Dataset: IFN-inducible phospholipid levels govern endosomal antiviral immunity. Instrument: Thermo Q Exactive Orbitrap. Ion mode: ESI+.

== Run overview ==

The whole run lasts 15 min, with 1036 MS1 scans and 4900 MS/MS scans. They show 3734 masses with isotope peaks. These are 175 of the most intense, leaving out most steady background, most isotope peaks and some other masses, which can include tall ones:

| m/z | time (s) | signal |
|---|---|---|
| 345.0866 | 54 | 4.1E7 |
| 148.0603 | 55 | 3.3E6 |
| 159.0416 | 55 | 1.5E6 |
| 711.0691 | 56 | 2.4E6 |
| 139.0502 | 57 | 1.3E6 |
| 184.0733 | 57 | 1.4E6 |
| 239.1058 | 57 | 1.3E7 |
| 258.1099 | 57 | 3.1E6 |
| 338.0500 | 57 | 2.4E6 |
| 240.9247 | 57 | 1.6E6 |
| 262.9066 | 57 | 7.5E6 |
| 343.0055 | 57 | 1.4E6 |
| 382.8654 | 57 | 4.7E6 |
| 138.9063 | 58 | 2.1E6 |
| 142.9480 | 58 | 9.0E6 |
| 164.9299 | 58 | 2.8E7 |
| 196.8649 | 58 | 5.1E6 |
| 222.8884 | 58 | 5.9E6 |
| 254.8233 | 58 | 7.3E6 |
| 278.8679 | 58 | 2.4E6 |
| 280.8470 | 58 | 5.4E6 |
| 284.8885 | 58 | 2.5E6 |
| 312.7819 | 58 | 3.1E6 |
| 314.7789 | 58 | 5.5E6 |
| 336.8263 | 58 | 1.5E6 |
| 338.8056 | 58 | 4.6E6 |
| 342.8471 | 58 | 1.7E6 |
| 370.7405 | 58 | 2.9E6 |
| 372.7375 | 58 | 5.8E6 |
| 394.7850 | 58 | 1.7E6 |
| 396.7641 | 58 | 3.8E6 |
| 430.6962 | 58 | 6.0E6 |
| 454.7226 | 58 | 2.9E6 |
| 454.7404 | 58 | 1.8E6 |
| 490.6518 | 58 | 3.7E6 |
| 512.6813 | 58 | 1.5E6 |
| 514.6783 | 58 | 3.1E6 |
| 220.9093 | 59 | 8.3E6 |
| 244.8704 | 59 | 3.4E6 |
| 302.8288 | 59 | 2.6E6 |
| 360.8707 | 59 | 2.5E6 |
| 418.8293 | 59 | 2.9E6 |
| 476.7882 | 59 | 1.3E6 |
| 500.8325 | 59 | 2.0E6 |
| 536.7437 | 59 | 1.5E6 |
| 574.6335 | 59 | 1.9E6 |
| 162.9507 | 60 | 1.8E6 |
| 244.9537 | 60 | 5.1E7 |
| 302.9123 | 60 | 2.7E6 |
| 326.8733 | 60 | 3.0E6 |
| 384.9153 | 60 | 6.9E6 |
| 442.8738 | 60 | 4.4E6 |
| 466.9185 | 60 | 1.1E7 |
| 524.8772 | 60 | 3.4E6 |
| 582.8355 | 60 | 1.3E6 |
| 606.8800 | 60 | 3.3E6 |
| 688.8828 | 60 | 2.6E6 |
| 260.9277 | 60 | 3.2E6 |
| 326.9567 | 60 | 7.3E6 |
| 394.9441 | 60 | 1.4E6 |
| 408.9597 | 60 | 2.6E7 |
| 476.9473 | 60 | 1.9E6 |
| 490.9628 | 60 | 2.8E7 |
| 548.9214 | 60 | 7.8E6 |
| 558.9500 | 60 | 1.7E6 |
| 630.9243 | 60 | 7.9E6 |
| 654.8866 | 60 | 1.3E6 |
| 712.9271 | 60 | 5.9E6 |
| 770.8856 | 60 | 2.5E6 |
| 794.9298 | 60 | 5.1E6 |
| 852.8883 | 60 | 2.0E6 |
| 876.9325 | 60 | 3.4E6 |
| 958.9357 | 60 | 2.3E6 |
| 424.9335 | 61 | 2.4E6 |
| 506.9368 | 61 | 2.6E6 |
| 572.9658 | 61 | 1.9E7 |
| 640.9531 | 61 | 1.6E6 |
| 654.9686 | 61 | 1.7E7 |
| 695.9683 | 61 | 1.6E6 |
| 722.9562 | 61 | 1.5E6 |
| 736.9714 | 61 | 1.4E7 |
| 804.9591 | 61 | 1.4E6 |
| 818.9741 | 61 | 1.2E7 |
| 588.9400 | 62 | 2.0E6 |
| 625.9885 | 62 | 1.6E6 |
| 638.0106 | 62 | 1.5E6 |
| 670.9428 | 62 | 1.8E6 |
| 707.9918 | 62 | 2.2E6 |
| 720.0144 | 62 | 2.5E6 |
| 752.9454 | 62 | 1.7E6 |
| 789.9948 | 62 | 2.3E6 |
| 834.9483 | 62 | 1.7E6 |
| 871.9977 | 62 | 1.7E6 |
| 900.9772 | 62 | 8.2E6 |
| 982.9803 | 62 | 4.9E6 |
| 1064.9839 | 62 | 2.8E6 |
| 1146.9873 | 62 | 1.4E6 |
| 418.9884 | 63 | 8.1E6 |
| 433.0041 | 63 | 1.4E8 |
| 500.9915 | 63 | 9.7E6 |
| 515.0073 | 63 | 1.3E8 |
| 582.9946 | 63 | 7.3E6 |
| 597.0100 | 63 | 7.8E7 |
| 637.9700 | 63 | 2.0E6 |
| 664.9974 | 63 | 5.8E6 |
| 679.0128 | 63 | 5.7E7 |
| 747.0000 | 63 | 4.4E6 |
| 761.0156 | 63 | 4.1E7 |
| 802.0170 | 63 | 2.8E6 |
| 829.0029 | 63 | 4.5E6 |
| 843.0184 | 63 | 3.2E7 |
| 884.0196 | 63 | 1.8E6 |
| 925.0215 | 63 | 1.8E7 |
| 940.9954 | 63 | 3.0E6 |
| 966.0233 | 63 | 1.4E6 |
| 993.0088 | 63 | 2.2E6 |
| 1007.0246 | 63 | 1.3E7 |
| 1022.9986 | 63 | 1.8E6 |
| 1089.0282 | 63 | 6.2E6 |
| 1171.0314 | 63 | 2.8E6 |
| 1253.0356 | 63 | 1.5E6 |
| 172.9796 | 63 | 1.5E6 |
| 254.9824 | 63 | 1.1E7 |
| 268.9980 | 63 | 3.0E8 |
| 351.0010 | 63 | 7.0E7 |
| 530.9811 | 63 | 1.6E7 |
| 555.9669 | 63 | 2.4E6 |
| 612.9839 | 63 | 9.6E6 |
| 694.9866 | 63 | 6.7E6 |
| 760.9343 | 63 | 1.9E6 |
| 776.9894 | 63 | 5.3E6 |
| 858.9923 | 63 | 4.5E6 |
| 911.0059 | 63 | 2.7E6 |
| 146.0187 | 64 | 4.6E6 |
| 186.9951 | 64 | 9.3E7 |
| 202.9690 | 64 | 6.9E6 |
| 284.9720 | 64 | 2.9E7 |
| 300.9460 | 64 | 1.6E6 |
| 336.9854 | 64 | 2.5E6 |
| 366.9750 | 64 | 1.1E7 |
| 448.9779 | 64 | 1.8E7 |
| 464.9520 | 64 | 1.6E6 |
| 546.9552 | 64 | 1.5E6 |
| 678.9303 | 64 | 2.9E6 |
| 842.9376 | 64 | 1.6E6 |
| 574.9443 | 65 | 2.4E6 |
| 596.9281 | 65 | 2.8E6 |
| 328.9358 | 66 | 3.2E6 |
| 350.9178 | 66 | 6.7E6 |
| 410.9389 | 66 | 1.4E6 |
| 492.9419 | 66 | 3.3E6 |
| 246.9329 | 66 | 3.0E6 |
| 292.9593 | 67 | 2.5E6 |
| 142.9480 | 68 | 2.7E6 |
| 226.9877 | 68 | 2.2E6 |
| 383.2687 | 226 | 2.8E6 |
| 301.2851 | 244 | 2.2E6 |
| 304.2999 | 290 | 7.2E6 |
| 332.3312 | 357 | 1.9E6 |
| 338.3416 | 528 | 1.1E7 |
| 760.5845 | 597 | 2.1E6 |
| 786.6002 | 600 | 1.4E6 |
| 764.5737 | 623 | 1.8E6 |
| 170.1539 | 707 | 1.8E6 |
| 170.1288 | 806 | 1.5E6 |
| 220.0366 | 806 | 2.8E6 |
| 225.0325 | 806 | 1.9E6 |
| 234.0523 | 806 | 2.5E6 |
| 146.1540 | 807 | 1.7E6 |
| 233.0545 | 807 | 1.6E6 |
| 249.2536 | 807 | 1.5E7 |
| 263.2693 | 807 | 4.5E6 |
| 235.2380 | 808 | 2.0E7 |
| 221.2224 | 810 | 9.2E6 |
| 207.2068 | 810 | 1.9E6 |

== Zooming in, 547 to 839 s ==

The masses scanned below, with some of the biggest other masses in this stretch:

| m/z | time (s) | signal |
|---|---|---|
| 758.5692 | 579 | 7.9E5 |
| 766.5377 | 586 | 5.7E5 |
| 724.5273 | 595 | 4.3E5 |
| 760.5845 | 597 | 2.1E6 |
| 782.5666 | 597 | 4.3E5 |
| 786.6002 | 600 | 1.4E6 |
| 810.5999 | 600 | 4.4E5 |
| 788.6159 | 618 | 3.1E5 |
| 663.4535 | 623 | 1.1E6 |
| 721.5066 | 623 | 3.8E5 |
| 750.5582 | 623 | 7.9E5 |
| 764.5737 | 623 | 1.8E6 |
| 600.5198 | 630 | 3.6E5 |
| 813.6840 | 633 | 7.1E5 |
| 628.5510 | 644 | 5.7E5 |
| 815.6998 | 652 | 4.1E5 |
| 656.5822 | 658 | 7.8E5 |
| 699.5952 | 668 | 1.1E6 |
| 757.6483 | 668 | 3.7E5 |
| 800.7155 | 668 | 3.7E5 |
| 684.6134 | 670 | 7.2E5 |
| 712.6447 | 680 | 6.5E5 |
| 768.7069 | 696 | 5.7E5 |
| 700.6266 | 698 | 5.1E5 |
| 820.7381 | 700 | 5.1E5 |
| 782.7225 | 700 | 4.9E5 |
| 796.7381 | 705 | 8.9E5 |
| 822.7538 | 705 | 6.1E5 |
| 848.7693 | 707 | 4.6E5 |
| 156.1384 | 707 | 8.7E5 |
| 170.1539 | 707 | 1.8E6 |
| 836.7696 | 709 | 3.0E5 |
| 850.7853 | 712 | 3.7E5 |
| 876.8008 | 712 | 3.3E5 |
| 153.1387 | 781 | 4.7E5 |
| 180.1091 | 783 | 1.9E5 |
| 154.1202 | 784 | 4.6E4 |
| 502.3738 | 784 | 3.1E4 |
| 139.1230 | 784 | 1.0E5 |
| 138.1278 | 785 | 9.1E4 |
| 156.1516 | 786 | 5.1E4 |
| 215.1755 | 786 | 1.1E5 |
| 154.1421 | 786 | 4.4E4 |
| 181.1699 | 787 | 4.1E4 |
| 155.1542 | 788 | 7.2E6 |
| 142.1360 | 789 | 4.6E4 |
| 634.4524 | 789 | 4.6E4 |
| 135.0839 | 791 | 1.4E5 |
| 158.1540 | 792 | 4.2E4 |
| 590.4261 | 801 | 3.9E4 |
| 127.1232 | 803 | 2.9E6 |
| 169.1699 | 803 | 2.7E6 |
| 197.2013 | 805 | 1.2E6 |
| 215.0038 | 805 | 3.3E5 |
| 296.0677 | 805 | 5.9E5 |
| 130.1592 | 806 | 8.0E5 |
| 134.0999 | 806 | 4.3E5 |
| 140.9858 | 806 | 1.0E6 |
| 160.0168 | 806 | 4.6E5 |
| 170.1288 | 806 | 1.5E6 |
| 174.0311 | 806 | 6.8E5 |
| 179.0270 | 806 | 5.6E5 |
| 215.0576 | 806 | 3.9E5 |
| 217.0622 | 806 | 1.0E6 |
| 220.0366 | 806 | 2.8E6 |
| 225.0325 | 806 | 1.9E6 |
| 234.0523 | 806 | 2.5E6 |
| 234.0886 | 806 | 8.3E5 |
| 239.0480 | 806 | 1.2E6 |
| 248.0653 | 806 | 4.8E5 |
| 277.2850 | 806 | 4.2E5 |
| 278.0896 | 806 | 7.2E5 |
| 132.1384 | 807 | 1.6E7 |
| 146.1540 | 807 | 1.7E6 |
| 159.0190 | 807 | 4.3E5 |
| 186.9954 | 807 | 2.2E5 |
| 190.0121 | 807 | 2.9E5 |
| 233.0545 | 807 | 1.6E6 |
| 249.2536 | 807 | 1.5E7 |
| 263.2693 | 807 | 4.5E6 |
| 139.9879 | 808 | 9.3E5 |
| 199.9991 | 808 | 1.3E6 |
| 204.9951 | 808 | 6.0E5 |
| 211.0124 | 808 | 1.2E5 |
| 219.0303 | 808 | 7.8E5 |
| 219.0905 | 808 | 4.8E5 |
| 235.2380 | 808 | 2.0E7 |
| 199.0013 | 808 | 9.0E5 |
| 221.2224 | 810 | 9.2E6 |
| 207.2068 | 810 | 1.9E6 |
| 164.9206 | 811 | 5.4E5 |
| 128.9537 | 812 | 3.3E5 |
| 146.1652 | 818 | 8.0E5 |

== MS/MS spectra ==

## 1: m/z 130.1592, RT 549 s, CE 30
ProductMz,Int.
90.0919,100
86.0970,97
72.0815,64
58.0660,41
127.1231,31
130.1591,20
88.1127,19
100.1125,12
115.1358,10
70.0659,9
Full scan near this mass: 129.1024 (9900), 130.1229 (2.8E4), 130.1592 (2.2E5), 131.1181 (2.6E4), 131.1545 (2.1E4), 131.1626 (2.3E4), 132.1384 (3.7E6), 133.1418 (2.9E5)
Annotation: Ion formula C8H20N+; adduct and structure open. Confidence 0.95. Likely class: Organonitrogen compounds.
Peak assignments:
- 130.1591: C8H20N+ (precursor)
- 100.1125: C6H14N+ (C2H6 lost)
- 88.1127: C5H14N+ (C3H6 lost)
- 86.0970: C5H12N+ (C3H8 lost)
- 72.0815: C4H10N+ (C4H10 lost)
- 58.0660: C3H8N+ (C5H12 lost)
Structure candidates for C8H20N [M]+, most likely first:
- diethyl-methyl-propylazanium, CCC[N+](C)(CC)CC: 0.06
- Tetraethylammonium, CC[N+](CC)(CC)CC: 0.04
- none of these: 0.90

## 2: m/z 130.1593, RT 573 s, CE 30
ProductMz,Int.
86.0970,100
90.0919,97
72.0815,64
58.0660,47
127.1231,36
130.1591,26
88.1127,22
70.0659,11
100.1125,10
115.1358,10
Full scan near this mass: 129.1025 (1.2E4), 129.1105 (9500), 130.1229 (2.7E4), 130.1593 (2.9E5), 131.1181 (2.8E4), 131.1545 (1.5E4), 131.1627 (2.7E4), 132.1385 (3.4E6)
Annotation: Ion formula C8H20N+; adduct and structure open. Confidence 0.95. Likely class: Organonitrogen compounds.
Peak assignments:
- 130.1591: C8H20N+ (precursor)
- 100.1125: C6H14N+ (C2H6 lost)
- 88.1127: C5H14N+ (C3H6 lost)
- 86.0970: C5H12N+ (C3H8 lost)
- 72.0815: C4H10N+ (C4H10 lost)
- 58.0660: C3H8N+ (C5H12 lost)
Structure candidates for C8H20N [M]+, most likely first:
- diethyl-methyl-propylazanium, CCC[N+](C)(CC)CC: 0.06
- Tetraethylammonium, CC[N+](CC)(CC)CC: 0.04
- none of these: 0.90

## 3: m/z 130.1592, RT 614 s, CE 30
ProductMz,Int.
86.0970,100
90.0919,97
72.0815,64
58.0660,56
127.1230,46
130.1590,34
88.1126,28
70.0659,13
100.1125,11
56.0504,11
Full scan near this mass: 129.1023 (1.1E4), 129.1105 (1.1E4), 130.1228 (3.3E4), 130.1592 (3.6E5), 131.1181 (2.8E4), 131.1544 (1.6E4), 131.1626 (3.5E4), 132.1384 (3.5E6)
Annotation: Ion formula C8H20N+; adduct and structure open. Confidence 0.95. Likely class: Organonitrogen compounds.
Peak assignments:
- 130.1590: C8H20N+ (precursor)
- 100.1125: C6H14N+ (C2H6 lost)
- 88.1126: C5H14N+ (C3H6 lost)
- 86.0970: C5H12N+ (C3H8 lost)
- 72.0815: C4H10N+ (C4H10 lost)
- 58.0660: C3H8N+ (C5H12 lost)
Structure candidates for C8H20N [M]+, most likely first:
- diethyl-methyl-propylazanium, CCC[N+](C)(CC)CC: 0.06
- Tetraethylammonium, CC[N+](CC)(CC)CC: 0.04
- none of these: 0.90

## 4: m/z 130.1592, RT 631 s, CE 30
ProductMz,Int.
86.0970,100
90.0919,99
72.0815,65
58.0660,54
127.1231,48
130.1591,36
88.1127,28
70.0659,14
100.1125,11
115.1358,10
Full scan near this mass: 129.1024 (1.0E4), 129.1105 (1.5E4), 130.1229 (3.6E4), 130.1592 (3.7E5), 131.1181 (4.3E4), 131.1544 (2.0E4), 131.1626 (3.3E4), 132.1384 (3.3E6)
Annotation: Ion formula C8H20N+; adduct and structure open. Confidence 0.95. Likely class: Organonitrogen compounds.
Peak assignments:
- 130.1591: C8H20N+ (precursor)
- 100.1125: C6H14N+ (C2H6 lost)
- 88.1127: C5H14N+ (C3H6 lost)
- 86.0970: C5H12N+ (C3H8 lost)
- 72.0815: C4H10N+ (C4H10 lost)
- 58.0660: C3H8N+ (C5H12 lost)
Structure candidates for C8H20N [M]+, most likely first:
- diethyl-methyl-propylazanium, CCC[N+](C)(CC)CC: 0.06
- Tetraethylammonium, CC[N+](CC)(CC)CC: 0.04
- none of these: 0.90

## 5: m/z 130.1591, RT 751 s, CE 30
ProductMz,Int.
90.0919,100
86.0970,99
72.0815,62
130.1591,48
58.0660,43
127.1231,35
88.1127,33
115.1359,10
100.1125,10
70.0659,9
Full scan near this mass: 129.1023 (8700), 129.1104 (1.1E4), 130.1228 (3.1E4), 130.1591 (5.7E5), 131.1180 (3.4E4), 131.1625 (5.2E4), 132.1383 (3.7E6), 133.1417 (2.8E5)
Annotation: Ion formula C8H20N+; adduct and structure open. Confidence 0.95. Likely class: Organonitrogen compounds.
Peak assignments:
- 130.1591: C8H20N+ (precursor)
- 100.1125: C6H14N+ (C2H6 lost)
- 88.1127: C5H14N+ (C3H6 lost)
- 86.0970: C5H12N+ (C3H8 lost)
- 72.0815: C4H10N+ (C4H10 lost)
- 58.0660: C3H8N+ (C5H12 lost)
Structure candidates for C8H20N [M]+, most likely first:
- diethyl-methyl-propylazanium, CCC[N+](C)(CC)CC: 0.06
- Tetraethylammonium, CC[N+](CC)(CC)CC: 0.04
- none of these: 0.90

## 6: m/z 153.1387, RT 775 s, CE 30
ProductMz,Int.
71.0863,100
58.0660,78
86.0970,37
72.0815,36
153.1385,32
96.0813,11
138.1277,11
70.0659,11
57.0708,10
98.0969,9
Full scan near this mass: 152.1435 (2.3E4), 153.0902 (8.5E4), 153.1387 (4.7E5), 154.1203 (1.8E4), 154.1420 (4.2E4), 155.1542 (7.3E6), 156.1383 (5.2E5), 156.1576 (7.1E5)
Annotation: Ion formula C9H17N2+; adduct and structure open. Confidence 0.99.
Peak assignments:
- 153.1385: C9H17N2+ (precursor)
- 98.0969: C6H12N+ (C3H5N lost)
- 96.0813: C6H10N+ (C3H7N lost)
- 86.0970: C5H12N+ (C4H5N lost)
- 72.0815: C4H10N+ (C5H7N lost)
- 71.0863: C5H11+ (C4H6N2 lost)
- 70.0659: C4H8N+ (C5H9N lost)
- 58.0660: C3H8N+ (C6H9N lost)
- 57.0708: C4H9+ (C5H8N2 lost)

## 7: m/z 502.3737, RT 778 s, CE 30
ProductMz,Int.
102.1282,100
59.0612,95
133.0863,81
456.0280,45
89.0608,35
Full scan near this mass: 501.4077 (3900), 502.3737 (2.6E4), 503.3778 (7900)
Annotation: Ion formula C27H52NO7+; adduct and structure open. Confidence 0.93.

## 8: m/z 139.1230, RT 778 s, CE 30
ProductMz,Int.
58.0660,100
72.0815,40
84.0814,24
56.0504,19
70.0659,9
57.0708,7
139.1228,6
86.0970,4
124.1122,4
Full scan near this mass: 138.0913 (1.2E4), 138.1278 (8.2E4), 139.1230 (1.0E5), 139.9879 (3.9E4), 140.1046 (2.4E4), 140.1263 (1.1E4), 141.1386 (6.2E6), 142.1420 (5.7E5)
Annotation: Ion formula C8H15N2+; adduct and structure open. Confidence 1.00.
Peak assignments:
- 139.1228: C8H15N2+ (precursor)
- 84.0814: C5H10N+ (C3H5N lost)
- 72.0815: C4H10N+ (C4H5N lost)
- 70.0659: C4H8N+ (C4H7N lost)
- 58.0660: C3H8N+ (C5H7N lost)
- 57.0708: C4H9+ (C4H6N2 lost)
- 56.0504: C3H6N+ (C5H9N lost)

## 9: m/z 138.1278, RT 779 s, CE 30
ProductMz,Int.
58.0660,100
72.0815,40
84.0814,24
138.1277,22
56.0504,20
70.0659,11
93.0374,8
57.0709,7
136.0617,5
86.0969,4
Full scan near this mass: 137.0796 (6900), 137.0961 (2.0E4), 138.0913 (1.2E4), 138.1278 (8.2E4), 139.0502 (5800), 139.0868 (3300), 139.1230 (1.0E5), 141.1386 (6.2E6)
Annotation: Ion formula C9H16N+; adduct and structure open. Confidence 0.99.
Peak assignments:
- 138.1277: C9H16N+ (precursor)
- 86.0969: C5H12N+ (C4H4 lost)
- 84.0814: C5H10N+ (C4H6 lost)
- 72.0815: C4H10N+ (C5H6 lost)
- 70.0659: C4H8N+ (C5H8 lost)
- 58.0660: C3H8N+ (C6H8 lost)
- 57.0709: C4H9+ (C5H7N lost)
- 56.0504: C3H6N+ (C6H10 lost)

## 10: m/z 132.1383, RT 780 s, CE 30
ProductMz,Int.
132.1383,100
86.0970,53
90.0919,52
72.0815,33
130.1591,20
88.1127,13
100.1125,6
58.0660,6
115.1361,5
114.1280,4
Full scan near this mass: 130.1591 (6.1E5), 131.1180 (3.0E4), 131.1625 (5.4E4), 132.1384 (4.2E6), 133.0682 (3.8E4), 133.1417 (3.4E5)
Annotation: Ion formula C7H18NO+; adduct and structure open. Confidence 0.99.
Peak assignments:
- 132.1383: C7H18NO+ (precursor)
- 114.1280: C7H16N+ (H2O lost)
- 100.1125: C6H14N+ (CH4O lost)
- 90.0919: C4H12NO+ (C3H6 lost)
- 88.1127: C5H14N+ (C2H4O lost)
- 86.0970: C5H12N+ (C2H6O lost)
- 72.0815: C4H10N+ (C3H8O lost)
- 58.0660: C3H8N+ (C4H10O lost)

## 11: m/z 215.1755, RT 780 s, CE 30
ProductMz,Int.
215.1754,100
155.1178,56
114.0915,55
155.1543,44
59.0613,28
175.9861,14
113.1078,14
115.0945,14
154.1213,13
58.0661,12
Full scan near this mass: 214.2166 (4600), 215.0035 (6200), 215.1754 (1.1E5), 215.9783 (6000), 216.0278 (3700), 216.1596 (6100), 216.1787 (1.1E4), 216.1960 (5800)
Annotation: Likely formula C11H22N2O2 ([M+H]+, ion C11H23N2O2+). Confidence 0.91.
Peak assignments:
- 215.1754: C11H23N2O2+ (precursor)
- 155.1543: C9H19N2+ (C2H4O2 lost)
- 155.1178: C8H15N2O+ (C3H8O lost)
- 114.0915: C6H12NO+
- 113.1078: C6H13N2+
- 59.0613: C2H7N2+
- 58.0661: C3H8N+
Structure candidates for C11H22N2O2 [M+H]+, most likely first:
- CC(=O)CC(C)NCCCCNC(C)=O: 0.11
- N-(4-acetamidobutyl)pentanamide, CCCCC(=O)NCCCCNC(C)=O (in silico): 0.06
- none of these: 0.83

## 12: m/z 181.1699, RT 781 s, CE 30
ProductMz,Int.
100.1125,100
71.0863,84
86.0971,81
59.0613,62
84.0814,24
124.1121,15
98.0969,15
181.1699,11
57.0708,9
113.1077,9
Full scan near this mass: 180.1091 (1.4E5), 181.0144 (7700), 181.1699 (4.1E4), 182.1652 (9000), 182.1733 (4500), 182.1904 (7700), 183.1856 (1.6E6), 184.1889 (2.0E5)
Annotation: Ion formula C11H21N2+; adduct and structure open. Confidence 0.93.
Peak assignments:
- 181.1699: C11H21N2+ (precursor)
- 124.1121: C8H14N+ (C3H7N lost)
- 113.1077: C6H13N2+ (C5H8 lost)
- 100.1125: C6H14N+ (C5H7N lost)
- 98.0969: C6H12N+ (C5H9N lost)
- 86.0971: C5H12N+ (C6H9N lost)
- 84.0814: C5H10N+ (C6H11N lost)
- 71.0863: C5H11+
- 59.0613: C2H7N2+
- 57.0708: C4H9+

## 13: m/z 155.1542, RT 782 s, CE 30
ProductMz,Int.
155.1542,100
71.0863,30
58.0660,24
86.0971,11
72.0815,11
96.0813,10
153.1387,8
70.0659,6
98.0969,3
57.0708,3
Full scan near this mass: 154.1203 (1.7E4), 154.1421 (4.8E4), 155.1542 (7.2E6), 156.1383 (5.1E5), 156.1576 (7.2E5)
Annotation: Ion formula C9H19N2+; adduct and structure open. Confidence 0.98.
Peak assignments:
- 155.1542: C9H19N2+ (precursor)
- 98.0969: C6H12N+ (C3H7N lost)
- 96.0813: C6H10N+ (C3H9N lost)
- 86.0971: C5H12N+ (C4H7N lost)
- 72.0815: C4H10N+ (C5H9N lost)
- 71.0863: C5H11+ (C4H8N2 lost)
- 70.0659: C4H8N+ (C5H11N lost)
- 58.0660: C3H8N+ (C6H11N lost)
- 57.0708: C4H9+ (C5H10N2 lost)

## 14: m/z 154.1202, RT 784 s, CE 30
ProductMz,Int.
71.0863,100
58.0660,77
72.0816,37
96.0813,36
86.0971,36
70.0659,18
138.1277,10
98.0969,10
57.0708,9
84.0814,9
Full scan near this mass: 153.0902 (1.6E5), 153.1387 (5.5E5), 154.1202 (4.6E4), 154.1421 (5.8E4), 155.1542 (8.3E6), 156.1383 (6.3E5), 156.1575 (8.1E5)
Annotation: Ion formula C7H17NNaO+; adduct and structure open. Confidence 0.97. Likely class: Organonitrogen compounds. This ion alone may not settle the call.
Peak assignments:
- 98.0969: C6H12N+
- 86.0971: C5H12N+ (C2H5NaO lost)
- 84.0814: C5H10N+
- 72.0816: C4H10N+ (C3H7NaO lost)
- 71.0863: C5H11+ (C2H6NNaO lost)
- 70.0659: C4H8N+
- 58.0660: C3H8N+ (C4H9NaO lost)
- 57.0708: C4H9+ (C3H8NNaO lost)

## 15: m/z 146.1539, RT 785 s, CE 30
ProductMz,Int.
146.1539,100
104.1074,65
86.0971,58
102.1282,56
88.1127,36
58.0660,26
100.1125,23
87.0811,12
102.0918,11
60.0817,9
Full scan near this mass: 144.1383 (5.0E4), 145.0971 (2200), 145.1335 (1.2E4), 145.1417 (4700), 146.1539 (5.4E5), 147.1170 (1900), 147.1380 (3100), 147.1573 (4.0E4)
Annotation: Ion formula C8H20NO+; adduct and structure open. Confidence 0.93. Likely class: Organonitrogen compounds.
Peak assignments:
- 146.1539: C8H20NO+ (precursor)
- 104.1074: C5H14NO+ (C3H6 lost)
- 102.1282: C6H16N+ (C2H4O lost)
- 102.0918: C5H12NO+ (C3H8 lost)
- 100.1125: C6H14N+ (C2H6O lost)
- 88.1127: C5H14N+ (C3H6O lost)
- 87.0811: C5H11O+ (C3H9N lost)
- 86.0971: C5H12N+ (C3H8O lost)
- 60.0817: C3H10N+ (C5H10O lost)
- 58.0660: C3H8N+ (C5H12O lost)

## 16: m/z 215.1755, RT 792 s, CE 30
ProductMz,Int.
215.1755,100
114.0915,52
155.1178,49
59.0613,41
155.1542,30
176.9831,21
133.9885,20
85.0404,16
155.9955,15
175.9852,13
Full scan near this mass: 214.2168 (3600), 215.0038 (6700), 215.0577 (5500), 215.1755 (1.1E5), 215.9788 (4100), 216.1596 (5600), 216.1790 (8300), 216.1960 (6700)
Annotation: Likely formula C11H22N2O2 ([M+H]+, ion C11H23N2O2+). Confidence 0.79.
Peak assignments:
- 215.1755: C11H23N2O2+ (precursor)
- 155.1542: C9H19N2+ (C2H4O2 lost)
- 155.1178: C8H15N2O+ (C3H8O lost)
- 114.0915: C6H12NO+
- 85.0404: C3H5N2O+
- 59.0613: C2H7N2+

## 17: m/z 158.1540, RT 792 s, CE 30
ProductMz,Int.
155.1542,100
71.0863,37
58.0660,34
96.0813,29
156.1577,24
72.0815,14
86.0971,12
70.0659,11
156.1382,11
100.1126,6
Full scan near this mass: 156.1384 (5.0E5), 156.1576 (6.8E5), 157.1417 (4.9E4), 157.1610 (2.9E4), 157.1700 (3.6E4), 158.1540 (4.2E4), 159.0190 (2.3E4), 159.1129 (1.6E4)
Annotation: Likely formula C9H19NO ([M+H]+, ion C9H20NO+). Confidence 0.76.
Peak assignments:
- 100.1126: C6H14N+ (C3H6O lost)
- 96.0813: C6H10N+
- 86.0971: C5H12N+ (C4H8O lost)
- 72.0815: C4H10N+ (C5H10O lost)
- 71.0863: C5H11+ (C4H9NO lost)
- 70.0659: C4H8N+ (C5H12O lost)
- 58.0660: C3H8N+

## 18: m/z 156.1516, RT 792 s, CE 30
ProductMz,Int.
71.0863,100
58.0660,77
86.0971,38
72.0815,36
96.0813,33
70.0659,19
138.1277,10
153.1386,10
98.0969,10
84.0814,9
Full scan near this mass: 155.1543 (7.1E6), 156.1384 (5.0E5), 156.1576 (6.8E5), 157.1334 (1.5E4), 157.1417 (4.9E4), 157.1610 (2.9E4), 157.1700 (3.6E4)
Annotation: Fragments with one fitting formula: 98.0969 C6H12N+, 96.0813 C6H10N+, 86.0971 C5H12N+, 84.0814 C5H10N+, 72.0815 C4H10N+, 71.0863 C5H11+. The spectrum may be mixed.

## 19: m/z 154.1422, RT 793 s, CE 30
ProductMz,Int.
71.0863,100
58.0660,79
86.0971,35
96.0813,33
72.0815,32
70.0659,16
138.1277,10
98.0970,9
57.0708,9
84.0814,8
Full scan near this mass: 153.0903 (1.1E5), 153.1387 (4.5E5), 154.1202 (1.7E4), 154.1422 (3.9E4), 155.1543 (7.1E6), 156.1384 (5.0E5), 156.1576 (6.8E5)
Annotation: Ion formula C9H17N2+; adduct and structure open. What was isolated is the M+1 isotope of that ion. Confidence 0.96.

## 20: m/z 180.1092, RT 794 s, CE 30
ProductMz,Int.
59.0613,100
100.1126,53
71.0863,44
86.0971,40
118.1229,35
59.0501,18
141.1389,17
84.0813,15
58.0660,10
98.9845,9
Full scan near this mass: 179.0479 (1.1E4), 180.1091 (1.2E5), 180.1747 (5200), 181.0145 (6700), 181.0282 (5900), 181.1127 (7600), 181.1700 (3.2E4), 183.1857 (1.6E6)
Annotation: Unassigned.

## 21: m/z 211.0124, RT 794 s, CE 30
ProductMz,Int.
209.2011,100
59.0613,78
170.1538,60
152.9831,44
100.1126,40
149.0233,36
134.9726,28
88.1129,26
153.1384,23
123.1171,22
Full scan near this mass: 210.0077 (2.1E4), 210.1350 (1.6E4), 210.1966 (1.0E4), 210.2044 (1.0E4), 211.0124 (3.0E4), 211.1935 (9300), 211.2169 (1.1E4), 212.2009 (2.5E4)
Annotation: Unknown. The spectrum may be mixed.

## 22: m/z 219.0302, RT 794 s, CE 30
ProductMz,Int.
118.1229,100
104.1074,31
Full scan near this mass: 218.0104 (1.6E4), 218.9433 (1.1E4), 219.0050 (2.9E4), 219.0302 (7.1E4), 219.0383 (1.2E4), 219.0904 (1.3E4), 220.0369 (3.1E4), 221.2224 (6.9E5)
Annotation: Not annotated. The spectrum may be mixed.

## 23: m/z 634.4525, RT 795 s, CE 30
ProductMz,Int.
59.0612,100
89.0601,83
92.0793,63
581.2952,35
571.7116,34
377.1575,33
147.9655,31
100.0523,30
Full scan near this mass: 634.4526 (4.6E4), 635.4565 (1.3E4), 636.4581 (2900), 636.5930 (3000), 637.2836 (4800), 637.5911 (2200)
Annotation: Tentative composition C33H64NO10+. Much of the strong signal is not assigned to this ion.

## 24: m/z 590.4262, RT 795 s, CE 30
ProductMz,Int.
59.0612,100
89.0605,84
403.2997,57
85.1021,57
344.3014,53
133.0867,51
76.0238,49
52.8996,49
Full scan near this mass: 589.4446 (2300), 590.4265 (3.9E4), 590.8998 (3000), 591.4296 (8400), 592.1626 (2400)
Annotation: Tentative composition C31H60NO9+. Much of the strong signal is not assigned to this ion.

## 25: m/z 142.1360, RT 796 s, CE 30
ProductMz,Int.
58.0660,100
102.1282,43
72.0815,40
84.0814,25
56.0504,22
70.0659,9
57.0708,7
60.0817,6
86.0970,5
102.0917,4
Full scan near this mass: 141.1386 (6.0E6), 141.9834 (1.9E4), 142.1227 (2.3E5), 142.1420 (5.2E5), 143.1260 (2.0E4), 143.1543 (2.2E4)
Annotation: Fragments with one fitting formula: 84.0814 C5H10N+, 72.0815 C4H10N+. The spectrum may be mixed.

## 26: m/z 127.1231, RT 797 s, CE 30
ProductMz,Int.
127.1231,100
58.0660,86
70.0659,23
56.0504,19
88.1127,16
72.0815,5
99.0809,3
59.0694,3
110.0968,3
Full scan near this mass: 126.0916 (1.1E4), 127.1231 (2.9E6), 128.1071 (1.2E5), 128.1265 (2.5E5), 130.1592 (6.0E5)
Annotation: Likely formula C7H14N2 ([M+H]+, ion C7H15N2+). Confidence 0.71.
Peak assignments:
- 127.1231: C7H15N2+ (precursor)
- 88.1127: C5H14N+ (C2HN lost)
- 72.0815: C4H10N+ (C3H5N lost)
- 70.0659: C4H8N+ (C3H7N lost)
- 58.0660: C3H8N+ (C4H7N lost)
- 56.0504: C3H6N+ (C4H9N lost)

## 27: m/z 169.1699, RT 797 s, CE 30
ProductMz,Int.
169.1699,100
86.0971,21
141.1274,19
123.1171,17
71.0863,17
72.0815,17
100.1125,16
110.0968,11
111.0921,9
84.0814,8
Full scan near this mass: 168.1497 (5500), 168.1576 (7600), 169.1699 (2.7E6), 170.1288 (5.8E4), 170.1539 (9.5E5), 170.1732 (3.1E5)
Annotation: Tentative composition C10H21N2+. Confidence 0.56.
Peak assignments:
- 169.1699: C10H21N2+ (precursor)
- 123.1171: C9H15+ (CH6N2 lost)
- 111.0921: C6H11N2+ (C4H10 lost)
- 110.0968: C7H12N+ (C3H9N lost)
- 100.1125: C6H14N+ (C4H7N lost)
- 86.0971: C5H12N+ (C5H9N lost)
- 84.0814: C5H10N+ (C5H11N lost)
- 72.0815: C4H10N+ (C6H11N lost)
- 71.0863: C5H11+ (C5H10N2 lost)

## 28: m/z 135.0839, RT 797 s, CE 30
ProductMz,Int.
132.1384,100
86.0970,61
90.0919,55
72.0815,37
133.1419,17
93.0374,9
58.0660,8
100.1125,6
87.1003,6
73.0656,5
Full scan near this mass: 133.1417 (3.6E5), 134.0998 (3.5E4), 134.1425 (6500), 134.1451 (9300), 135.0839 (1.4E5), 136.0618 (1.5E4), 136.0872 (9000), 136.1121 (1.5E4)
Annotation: Fragments with one fitting formula: 73.0656 C4H9O+, 72.0815 C4H10N+.

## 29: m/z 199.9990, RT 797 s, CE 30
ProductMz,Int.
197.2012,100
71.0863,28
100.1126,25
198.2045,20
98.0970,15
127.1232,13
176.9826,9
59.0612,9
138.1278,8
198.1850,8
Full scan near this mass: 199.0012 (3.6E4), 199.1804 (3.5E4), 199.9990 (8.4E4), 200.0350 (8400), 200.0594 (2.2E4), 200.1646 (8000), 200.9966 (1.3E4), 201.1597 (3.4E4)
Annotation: Reads as inorganic or metal-containing ion. A better scan would help confirm this. Confidence 0.78.

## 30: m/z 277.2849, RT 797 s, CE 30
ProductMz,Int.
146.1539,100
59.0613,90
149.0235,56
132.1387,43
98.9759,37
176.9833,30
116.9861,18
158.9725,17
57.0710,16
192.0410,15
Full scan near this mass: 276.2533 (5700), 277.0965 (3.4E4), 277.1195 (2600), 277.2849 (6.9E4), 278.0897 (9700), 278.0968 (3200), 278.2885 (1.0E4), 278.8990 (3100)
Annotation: Fragments with one fitting formula: 132.1387 C7H18NO+.

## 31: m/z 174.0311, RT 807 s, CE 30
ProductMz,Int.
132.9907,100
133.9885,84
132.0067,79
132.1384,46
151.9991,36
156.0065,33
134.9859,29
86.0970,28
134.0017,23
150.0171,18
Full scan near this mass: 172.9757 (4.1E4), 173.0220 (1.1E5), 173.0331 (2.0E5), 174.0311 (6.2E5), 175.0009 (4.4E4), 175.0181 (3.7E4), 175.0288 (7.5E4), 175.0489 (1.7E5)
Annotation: Unknown.

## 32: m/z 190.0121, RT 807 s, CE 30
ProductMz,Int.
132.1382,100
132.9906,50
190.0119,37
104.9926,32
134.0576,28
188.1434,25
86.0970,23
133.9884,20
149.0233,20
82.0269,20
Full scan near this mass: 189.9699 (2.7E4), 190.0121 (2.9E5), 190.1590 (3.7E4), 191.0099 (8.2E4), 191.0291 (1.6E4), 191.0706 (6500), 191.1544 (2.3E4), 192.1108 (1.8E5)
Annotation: Unknown.

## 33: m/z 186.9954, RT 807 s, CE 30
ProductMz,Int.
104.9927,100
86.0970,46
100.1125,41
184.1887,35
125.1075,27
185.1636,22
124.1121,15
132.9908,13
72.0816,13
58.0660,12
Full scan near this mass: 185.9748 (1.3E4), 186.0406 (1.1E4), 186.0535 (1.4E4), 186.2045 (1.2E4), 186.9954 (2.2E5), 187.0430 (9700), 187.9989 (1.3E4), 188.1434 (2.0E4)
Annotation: Unknown.

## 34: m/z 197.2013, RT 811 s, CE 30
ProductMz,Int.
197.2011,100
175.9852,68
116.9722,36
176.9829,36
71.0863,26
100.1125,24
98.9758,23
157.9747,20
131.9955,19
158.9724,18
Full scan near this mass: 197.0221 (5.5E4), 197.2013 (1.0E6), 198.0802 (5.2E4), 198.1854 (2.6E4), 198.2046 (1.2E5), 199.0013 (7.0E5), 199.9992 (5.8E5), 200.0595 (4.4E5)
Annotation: Ion formula C12H25N2+; adduct and structure open. A better scan would help confirm this. Much of the strong signal is not assigned to this ion.

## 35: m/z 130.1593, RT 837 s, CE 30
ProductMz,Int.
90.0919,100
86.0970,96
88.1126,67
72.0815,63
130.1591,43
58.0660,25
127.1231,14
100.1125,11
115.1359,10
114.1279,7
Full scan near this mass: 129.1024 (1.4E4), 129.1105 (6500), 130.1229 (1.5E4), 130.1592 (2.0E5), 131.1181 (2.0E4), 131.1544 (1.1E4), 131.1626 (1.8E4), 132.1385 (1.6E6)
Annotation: Ion formula C8H20N+; adduct and structure open. Confidence 0.95. Likely class: Organonitrogen compounds.
Peak assignments:
- 130.1591: C8H20N+ (precursor)
- 114.1279: C7H16N+ (CH4 lost)
- 100.1125: C6H14N+ (C2H6 lost)
- 88.1126: C5H14N+ (C3H6 lost)
- 86.0970: C5H12N+ (C3H8 lost)
- 72.0815: C4H10N+ (C4H10 lost)
- 58.0660: C3H8N+ (C5H12 lost)
Structure candidates for C8H20N [M]+, most likely first:
- diethyl-methyl-propylazanium, CCC[N+](C)(CC)CC: 0.06
- Tetraethylammonium, CC[N+](CC)(CC)CC: 0.04
- none of these: 0.90

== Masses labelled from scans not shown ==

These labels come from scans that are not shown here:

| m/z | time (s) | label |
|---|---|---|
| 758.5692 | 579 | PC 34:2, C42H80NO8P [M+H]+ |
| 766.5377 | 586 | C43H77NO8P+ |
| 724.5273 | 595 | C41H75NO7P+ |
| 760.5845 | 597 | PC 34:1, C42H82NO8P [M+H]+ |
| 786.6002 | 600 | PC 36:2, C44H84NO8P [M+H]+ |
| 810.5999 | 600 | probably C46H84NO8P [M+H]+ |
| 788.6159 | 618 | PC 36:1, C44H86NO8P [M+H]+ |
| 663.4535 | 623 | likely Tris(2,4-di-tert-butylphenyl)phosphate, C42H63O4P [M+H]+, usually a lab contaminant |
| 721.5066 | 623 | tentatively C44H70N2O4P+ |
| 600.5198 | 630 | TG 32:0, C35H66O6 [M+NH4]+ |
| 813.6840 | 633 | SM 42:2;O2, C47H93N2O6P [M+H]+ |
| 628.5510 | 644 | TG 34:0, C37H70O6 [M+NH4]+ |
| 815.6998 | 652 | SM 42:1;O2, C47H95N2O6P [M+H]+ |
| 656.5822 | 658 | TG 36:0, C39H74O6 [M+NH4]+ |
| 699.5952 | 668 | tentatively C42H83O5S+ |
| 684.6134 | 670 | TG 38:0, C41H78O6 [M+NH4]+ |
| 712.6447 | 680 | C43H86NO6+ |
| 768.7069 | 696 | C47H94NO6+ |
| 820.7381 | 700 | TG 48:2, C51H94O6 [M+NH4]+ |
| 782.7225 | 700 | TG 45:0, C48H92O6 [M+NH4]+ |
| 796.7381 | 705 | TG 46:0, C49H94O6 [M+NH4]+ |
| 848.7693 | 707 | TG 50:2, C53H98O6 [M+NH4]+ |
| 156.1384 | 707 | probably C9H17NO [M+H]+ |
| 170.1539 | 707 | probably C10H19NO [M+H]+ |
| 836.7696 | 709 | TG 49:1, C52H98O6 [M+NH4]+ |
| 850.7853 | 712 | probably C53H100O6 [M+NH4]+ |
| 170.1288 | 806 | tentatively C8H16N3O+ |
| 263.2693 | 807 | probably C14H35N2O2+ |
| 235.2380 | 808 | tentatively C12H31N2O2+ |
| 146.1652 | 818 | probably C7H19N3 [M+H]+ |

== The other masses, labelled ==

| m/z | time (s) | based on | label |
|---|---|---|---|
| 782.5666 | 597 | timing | probably [M+Na]+ of the molecule that gives 760.5845 (PC 34:1) |
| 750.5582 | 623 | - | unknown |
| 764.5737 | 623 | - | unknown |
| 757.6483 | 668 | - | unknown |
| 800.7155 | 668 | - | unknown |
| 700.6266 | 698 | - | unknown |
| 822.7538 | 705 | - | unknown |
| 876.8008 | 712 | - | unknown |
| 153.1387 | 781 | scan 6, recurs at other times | C9H17N2+ (perhaps background, or a peak's tail) |
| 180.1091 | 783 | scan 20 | unknown |
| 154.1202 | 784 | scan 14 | probably C7H17NNaO+ |
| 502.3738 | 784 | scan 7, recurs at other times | C27H52NO7+ (perhaps background, or a peak's tail) |
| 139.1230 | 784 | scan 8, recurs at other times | C8H15N2+ (perhaps background, or a peak's tail) |
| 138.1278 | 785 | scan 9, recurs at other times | C9H16N+ (perhaps background, or a peak's tail) |
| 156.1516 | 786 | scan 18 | unknown |
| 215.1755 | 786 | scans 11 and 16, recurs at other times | probably C11H22N2O2 [M+H]+ (perhaps background, or a peak's tail) |
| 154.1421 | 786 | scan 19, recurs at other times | perhaps an isotope peak of C9H17N2+ (perhaps background, or a peak's tail) |
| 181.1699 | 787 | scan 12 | C11H21N2+ |
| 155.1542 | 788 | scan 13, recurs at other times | C9H19N2+ (perhaps background, or a peak's tail) |
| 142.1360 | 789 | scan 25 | unknown |
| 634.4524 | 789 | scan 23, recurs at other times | tentatively C33H64NO10+ (the spectrum may be mixed) (perhaps background, or a peak's tail) |
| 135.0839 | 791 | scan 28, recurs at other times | unknown (perhaps background, or a peak's tail) |
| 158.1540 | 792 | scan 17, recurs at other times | probably C9H19NO [M+H]+ (perhaps background, or a peak's tail) |
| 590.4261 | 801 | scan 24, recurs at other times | tentatively C31H60NO9+ (the spectrum may be mixed) (perhaps background, or a peak's tail) |
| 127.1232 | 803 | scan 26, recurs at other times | probably C7H14N2 [M+H]+ (perhaps background, or a peak's tail) |
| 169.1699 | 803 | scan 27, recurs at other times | tentatively C10H21N2+ (perhaps background, or a peak's tail) |
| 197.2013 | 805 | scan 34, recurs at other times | probably C12H25N2+ (the spectrum may be mixed) (perhaps background, or a peak's tail) |
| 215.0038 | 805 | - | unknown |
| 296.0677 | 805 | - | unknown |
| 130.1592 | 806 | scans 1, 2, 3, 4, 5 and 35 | C8H20N+ |
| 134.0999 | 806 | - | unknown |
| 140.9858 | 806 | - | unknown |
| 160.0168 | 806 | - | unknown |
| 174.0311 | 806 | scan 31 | unknown |
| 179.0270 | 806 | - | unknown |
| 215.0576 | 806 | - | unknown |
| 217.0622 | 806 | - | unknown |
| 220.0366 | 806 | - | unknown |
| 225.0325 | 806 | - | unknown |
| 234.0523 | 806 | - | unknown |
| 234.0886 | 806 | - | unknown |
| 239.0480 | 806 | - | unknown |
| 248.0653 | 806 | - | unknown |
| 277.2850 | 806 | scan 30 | unknown |
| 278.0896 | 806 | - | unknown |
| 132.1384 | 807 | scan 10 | C7H18NO+ |
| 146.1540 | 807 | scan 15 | C8H20NO+ |
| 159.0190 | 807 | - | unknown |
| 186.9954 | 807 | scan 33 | unknown |
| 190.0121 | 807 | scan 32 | unknown |
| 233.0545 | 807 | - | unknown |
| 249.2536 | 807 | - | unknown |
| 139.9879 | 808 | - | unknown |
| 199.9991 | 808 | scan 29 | probably an inorganic or metal-containing ion |
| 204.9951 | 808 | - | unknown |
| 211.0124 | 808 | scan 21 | unknown |
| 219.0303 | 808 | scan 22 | unknown |
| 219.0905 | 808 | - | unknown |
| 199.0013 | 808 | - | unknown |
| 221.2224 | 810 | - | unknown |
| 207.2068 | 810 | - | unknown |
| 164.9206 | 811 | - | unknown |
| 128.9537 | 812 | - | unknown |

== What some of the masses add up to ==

- At 597 s, 2 masses probably come from one molecule, PC 34:1 (C42H82NO8P): 760.5845 [M+H]+ and 782.5666 [M+Na]+.